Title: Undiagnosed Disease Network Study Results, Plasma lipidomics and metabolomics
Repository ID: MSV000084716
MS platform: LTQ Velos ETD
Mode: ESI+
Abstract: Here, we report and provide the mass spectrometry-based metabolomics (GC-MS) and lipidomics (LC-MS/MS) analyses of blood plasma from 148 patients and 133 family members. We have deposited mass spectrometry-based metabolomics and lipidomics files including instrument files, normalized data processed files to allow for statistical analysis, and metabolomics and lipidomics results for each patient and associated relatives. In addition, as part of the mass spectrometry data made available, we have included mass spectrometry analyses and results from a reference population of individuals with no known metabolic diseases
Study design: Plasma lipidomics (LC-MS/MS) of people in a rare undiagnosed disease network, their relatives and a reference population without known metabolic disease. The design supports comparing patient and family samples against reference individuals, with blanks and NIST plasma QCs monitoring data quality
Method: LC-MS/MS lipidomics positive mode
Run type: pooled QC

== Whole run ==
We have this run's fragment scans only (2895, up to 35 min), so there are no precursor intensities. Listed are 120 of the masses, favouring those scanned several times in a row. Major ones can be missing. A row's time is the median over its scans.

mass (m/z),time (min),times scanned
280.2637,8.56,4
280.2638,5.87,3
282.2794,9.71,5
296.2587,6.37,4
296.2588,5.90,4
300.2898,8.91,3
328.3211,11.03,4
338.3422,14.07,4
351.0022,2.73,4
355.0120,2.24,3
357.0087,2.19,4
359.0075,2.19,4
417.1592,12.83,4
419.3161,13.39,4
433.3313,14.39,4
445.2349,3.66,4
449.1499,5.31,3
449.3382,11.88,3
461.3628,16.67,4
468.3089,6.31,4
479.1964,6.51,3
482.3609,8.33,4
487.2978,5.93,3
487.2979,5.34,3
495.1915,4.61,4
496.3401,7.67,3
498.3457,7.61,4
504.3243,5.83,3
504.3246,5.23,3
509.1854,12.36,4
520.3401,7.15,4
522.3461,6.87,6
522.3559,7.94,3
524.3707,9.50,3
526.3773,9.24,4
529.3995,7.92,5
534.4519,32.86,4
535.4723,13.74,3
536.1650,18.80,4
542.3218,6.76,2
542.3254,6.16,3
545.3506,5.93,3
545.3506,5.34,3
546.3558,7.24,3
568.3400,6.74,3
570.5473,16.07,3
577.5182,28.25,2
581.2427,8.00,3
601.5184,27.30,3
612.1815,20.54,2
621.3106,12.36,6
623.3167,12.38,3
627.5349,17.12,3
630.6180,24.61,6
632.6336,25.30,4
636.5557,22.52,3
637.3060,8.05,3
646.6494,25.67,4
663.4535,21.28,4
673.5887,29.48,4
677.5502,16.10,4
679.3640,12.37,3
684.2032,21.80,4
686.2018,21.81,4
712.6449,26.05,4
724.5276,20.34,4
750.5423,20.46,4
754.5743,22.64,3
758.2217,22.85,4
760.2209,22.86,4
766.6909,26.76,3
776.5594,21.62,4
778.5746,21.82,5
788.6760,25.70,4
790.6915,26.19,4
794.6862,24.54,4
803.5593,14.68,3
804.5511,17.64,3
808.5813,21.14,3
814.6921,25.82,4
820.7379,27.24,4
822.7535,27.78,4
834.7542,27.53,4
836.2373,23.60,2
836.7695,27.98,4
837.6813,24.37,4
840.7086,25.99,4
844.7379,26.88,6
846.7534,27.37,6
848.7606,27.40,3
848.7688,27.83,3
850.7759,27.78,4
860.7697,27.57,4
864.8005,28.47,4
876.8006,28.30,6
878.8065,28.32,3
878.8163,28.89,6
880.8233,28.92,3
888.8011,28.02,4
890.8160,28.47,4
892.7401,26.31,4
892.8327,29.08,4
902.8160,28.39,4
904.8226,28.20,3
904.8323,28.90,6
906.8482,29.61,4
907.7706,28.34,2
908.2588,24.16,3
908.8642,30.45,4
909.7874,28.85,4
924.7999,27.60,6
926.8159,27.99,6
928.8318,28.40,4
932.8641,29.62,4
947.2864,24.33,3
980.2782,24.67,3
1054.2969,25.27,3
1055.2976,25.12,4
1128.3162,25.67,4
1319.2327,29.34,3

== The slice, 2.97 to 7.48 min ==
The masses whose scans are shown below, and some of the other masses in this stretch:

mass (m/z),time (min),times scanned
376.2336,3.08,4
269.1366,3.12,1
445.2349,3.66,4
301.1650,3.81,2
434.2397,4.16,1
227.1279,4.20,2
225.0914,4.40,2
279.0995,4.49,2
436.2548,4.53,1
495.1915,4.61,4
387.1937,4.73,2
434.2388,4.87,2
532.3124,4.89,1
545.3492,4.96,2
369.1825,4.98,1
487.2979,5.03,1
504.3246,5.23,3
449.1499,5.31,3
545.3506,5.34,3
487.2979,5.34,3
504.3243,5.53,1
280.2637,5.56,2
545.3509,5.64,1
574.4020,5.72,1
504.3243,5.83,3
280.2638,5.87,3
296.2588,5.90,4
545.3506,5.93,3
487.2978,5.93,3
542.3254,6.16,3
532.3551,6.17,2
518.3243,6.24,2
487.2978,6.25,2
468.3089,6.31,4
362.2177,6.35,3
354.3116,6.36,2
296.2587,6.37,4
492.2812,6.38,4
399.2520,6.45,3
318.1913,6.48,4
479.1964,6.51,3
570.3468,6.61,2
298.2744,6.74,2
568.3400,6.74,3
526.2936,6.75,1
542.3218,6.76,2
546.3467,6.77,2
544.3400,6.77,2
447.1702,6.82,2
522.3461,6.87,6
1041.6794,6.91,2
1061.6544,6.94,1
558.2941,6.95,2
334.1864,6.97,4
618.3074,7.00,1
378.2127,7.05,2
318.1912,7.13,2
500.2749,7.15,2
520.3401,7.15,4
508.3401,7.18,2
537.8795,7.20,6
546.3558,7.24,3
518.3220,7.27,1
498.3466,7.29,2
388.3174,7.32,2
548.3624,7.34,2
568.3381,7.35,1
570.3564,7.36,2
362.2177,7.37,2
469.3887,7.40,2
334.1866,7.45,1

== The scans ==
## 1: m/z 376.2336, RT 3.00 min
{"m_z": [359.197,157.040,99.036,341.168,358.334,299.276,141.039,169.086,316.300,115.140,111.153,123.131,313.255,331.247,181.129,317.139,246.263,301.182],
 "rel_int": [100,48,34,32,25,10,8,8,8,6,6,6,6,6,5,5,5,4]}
Ion formula probably C18H34NO7+. A better scan would help confirm this.

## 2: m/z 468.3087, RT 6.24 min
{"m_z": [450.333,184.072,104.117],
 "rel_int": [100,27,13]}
The ion is C22H47NO7P+. A better scan would help confirm this. Some main peaks are unassigned, so the spectrum may be mixed.

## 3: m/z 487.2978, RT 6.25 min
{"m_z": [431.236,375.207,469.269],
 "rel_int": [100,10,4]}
C29H44O4P+; most likely C29H43O4P as [M+H]+. No structure assigned. Confidence 0.88. Likely class: Organic phosphoric acids and derivatives. A better scan would help confirm this.
Structure candidates for C29H43O4P [M+H]+, most likely first: CC(C)(C)c1cc2c(c(C(C)(C)C)c1)OP(=O)(O)Oc1c(cc(C(C)(C)C)cc1C(C)(C)C)C2, p=0.43; CC(C)(C)c1ccc2c(C(C)(C)C)c1Cc1c(C(C)(C)C)ccc(c1C(C)(C)C)OP(=O)(O)O2, p=0.03; COP1(=O)Oc2c(cc(C(C)(C)C)cc2C(C)(C)C)-c2cc(C(C)(C)C)cc(C(C)(C)C)c2O1, p=0.03; CC(C)(C)c1cc2c(c(C(C)(C)C)c1)Cc1c(cc(C(C)(C)C)cc1C(C)(C)C)OP(=O)(O)O2, p=0.03; none of these, p=0.48

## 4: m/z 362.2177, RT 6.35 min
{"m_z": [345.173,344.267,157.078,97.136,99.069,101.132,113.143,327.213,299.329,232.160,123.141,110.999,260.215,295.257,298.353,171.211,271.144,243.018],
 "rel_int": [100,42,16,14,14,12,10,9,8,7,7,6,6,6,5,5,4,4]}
The ion is C17H32NO7+. A better scan would help confirm this.

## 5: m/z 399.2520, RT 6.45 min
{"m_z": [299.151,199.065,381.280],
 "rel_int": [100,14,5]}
The ion is C18H40O7P+. A better scan would help confirm this. Some main peaks are unassigned, so the spectrum may be mixed.

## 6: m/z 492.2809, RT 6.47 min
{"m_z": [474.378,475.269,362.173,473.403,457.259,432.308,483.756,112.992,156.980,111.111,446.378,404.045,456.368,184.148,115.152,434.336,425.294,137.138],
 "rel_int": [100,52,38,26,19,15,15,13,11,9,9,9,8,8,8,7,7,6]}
Ion formula probably C23H42NO10+. A better scan would help confirm this.

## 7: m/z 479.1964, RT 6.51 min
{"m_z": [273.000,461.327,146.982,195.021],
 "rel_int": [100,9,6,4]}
Ion formula probably C21H37O8P2+. A better scan would help confirm this. Some main peaks are unassigned, so the spectrum may be mixed.

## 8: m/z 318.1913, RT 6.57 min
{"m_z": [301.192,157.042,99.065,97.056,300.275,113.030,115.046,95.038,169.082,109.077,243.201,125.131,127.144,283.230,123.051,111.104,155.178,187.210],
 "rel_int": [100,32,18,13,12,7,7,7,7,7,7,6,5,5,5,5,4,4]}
The ion is C15H28NO6+. A better scan would help confirm this. Some main peaks are unassigned, so the spectrum may be mixed.

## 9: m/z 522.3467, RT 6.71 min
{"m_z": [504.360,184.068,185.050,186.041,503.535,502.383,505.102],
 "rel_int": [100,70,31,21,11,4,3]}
Ion formula probably C26H51NO7P+. The selected precursor is its M+2 isotope peak.

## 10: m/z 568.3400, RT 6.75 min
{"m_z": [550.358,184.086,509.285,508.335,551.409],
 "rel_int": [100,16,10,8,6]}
The ion is C30H51NO7P+. A better scan would help confirm this. Some main peaks are unassigned, so the spectrum may be mixed.

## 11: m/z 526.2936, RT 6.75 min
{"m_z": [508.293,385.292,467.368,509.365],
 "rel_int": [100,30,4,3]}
Ion formula probably C30H36N7O2+. A better scan would help confirm this.

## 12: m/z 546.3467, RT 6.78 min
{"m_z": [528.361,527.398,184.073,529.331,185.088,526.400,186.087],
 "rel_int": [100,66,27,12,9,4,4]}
Ion formula probably C28H51NO7P+. The selected precursor is its M+2 isotope peak.

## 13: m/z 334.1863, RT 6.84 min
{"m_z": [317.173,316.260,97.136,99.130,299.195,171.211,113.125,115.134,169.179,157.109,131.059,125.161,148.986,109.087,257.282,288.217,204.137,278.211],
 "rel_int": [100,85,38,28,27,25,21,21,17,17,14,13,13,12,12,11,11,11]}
The ion is C15H28NO7+. A better scan would help confirm this.

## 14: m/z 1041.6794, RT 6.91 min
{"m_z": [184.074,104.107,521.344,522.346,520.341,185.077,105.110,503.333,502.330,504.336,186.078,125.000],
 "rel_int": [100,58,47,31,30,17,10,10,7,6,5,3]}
Ion formula probably C52H101N2O14P2+. The selected precursor is its M+2 isotope peak. Confidence 0.77.

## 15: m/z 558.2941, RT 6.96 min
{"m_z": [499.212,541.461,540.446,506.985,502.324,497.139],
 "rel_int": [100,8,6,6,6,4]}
Ion formula probably C26H50KNO7P+. Another ion of the same compound would help confirm this.

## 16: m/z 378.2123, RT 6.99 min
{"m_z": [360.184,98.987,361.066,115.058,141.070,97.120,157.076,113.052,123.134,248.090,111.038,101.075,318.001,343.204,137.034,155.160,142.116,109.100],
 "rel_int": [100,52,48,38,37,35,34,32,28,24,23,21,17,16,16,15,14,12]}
Ion formula probably C17H32NO8+. A better scan would help confirm this.

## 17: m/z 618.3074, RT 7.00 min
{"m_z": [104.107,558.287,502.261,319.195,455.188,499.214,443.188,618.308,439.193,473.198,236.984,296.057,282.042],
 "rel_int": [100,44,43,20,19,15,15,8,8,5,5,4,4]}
Ranked ion formulas (unconfirmed): C33H48NO8S+ 0.08. Losses from the precursor: C2H4O2 to 558.287. Fragments with one fitting formula: 104.107 C5H14NO+. Often a marker: 104.107 (choline); isomers are possible.

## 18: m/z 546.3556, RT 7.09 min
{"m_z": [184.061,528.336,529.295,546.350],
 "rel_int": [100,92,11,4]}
Ion formula probably C28H53NO7P+. A better scan would help confirm this. Some main peaks are unassigned, so the spectrum may be mixed.

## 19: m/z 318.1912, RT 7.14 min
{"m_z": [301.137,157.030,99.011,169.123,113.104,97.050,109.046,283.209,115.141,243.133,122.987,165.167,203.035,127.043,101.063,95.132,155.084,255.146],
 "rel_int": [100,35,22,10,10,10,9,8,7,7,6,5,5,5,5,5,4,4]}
The ion is C15H28NO6+. A better scan would help confirm this. Some main peaks are unassigned, so the spectrum may be mixed.

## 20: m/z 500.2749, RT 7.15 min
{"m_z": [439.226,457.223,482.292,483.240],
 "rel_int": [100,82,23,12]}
The ion is C23H44NNaO7P+. A better scan would help confirm this.

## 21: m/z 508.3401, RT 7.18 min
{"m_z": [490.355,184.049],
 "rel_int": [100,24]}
Ion formula probably C25H51NO7P+. A better scan would help confirm this. Some main peaks are unassigned, so the spectrum may be mixed.

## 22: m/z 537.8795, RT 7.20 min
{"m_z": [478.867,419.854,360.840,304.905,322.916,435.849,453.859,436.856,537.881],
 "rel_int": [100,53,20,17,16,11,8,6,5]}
Reads as inorganic or metal-containing ion. Confidence 0.80.

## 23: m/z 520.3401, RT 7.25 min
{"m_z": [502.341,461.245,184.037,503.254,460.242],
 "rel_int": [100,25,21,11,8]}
Ion formula probably C26H51NO7P+. A better scan would help confirm this. Some main peaks are unassigned, so the spectrum may be mixed.

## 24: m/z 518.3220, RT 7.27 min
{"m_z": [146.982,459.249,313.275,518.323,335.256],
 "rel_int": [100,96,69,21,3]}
Peaks explained: 459.249 C21H41NaO7P+, 146.982 C2H5NaO4P+. A weak lead: LPC 16:0, C24H50NO7P, [M+Na]+. Confidence 0.64.

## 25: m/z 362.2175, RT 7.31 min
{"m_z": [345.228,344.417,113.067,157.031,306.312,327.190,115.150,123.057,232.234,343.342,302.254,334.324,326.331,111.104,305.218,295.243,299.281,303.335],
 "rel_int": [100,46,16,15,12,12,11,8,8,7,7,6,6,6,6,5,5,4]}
Ion formula probably C17H32NO7+. A better scan would help confirm this.

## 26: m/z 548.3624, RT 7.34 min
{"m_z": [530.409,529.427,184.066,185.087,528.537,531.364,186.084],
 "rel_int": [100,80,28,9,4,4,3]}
The ion is C28H53NO7P+. The selected precursor is its M+2 isotope peak.

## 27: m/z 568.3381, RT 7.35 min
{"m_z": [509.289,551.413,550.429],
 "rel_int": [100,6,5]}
C28H52NNaO7P+; most likely C28H52NO7P as [M+Na]+. No structure assigned. Confidence 0.72. Likely class: Glycerophospholipids. A better scan would help confirm this.

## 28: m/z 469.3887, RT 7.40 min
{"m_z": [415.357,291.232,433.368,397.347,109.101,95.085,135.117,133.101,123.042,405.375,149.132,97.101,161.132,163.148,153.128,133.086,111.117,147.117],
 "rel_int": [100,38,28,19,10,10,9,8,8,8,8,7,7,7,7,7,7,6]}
Assigned ions: 433.368 C28H49O3+, 415.357 C28H47O2+, 397.347 C28H45O+, 109.101 C8H13+. Ion formula probably C28H53O5+. Confidence 0.71.

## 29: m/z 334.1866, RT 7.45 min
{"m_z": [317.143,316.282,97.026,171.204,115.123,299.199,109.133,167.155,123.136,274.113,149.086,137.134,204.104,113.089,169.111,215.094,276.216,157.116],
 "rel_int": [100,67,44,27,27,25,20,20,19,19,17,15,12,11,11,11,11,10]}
Ion formula probably C15H28NO7+. A better scan would help confirm this.

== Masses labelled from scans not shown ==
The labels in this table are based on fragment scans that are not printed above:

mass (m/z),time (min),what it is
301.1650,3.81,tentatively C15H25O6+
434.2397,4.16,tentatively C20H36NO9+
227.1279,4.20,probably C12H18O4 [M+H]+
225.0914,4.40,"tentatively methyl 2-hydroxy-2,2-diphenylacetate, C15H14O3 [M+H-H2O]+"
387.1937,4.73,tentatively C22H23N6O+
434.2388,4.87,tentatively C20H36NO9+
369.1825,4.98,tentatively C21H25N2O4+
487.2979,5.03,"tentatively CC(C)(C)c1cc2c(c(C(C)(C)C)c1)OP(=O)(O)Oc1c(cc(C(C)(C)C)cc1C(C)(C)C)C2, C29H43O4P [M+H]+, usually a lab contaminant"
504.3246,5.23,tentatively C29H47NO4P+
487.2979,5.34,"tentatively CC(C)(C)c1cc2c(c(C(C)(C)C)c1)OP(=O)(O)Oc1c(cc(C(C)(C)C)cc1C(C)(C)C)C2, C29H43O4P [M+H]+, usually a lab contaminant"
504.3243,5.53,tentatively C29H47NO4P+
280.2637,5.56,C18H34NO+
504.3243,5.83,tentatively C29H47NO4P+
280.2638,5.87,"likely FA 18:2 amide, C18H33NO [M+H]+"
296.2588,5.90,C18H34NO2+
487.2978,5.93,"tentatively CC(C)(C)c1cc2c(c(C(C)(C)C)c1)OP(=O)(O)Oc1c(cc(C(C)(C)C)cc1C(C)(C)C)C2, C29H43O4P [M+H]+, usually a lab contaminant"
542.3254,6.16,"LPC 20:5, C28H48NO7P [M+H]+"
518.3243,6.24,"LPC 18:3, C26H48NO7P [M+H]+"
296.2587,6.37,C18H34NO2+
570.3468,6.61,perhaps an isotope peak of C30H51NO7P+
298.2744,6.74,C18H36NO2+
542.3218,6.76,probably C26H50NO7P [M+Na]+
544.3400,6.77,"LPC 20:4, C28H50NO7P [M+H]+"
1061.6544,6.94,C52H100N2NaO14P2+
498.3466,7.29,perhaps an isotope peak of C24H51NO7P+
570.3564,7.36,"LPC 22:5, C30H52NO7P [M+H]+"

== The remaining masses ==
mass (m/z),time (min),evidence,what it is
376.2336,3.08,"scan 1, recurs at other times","tentatively C18H34NO7+ (perhaps background, or a peak's tail)"
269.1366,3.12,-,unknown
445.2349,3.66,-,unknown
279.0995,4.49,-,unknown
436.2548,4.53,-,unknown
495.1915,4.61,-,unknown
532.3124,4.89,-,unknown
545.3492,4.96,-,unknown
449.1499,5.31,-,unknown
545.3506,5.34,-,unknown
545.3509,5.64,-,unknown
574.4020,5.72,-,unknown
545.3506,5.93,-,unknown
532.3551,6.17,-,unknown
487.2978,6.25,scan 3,probably C29H43O4P [M+H]+
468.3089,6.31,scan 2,probably C22H47NO7P+ (the spectrum may be mixed)
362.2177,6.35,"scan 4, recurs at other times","probably C17H32NO7+ (perhaps background, or a peak's tail)"
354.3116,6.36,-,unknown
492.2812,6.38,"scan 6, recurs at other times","tentatively C23H42NO10+ (perhaps background, or a peak's tail)"
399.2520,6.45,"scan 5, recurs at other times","probably C18H40O7P+ (the spectrum may be mixed) (perhaps background, or a peak's tail)"
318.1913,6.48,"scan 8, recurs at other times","probably C15H28NO6+ (the spectrum may be mixed) (perhaps background, or a peak's tail)"
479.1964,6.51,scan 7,tentatively C21H37O8P2+ (the spectrum may be mixed)
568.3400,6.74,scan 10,probably C30H51NO7P+ (the spectrum may be mixed)
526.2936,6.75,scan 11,tentatively C30H36N7O2+
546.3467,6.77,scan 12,perhaps an isotope peak of C28H51NO7P+
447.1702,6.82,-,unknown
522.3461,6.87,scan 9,perhaps an isotope peak of C26H51NO7P+
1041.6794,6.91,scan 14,perhaps an isotope peak of C52H101N2O14P2+
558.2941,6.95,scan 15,tentatively C26H50KNO7P+
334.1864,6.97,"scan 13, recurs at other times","probably C15H28NO7+ (perhaps background, or a peak's tail)"
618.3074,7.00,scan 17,unknown
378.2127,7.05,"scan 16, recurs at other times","tentatively C17H32NO8+ (perhaps background, or a peak's tail)"
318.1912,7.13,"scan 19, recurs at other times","probably C15H28NO6+ (the spectrum may be mixed) (perhaps background, or a peak's tail)"
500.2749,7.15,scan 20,probably C23H44NNaO7P+
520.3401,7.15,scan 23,tentatively C26H51NO7P+ (the spectrum may be mixed)
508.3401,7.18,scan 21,tentatively C25H51NO7P+ (the spectrum may be mixed)
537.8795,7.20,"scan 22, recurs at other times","probably an inorganic or metal-containing ion (perhaps background, or a peak's tail)"
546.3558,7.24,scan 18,tentatively C28H53NO7P+ (the spectrum may be mixed)
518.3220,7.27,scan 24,"tentatively LPC 16:0, C24H50NO7P [M+Na]+"
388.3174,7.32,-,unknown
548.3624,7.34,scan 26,perhaps an isotope peak of C28H53NO7P+
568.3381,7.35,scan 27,probably C28H52NO7P [M+Na]+
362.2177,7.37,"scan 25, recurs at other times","tentatively C17H32NO7+ (perhaps background, or a peak's tail)"
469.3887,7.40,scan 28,tentatively C28H53O5+
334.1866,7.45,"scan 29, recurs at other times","tentatively C15H28NO7+ (perhaps background, or a peak's tail)"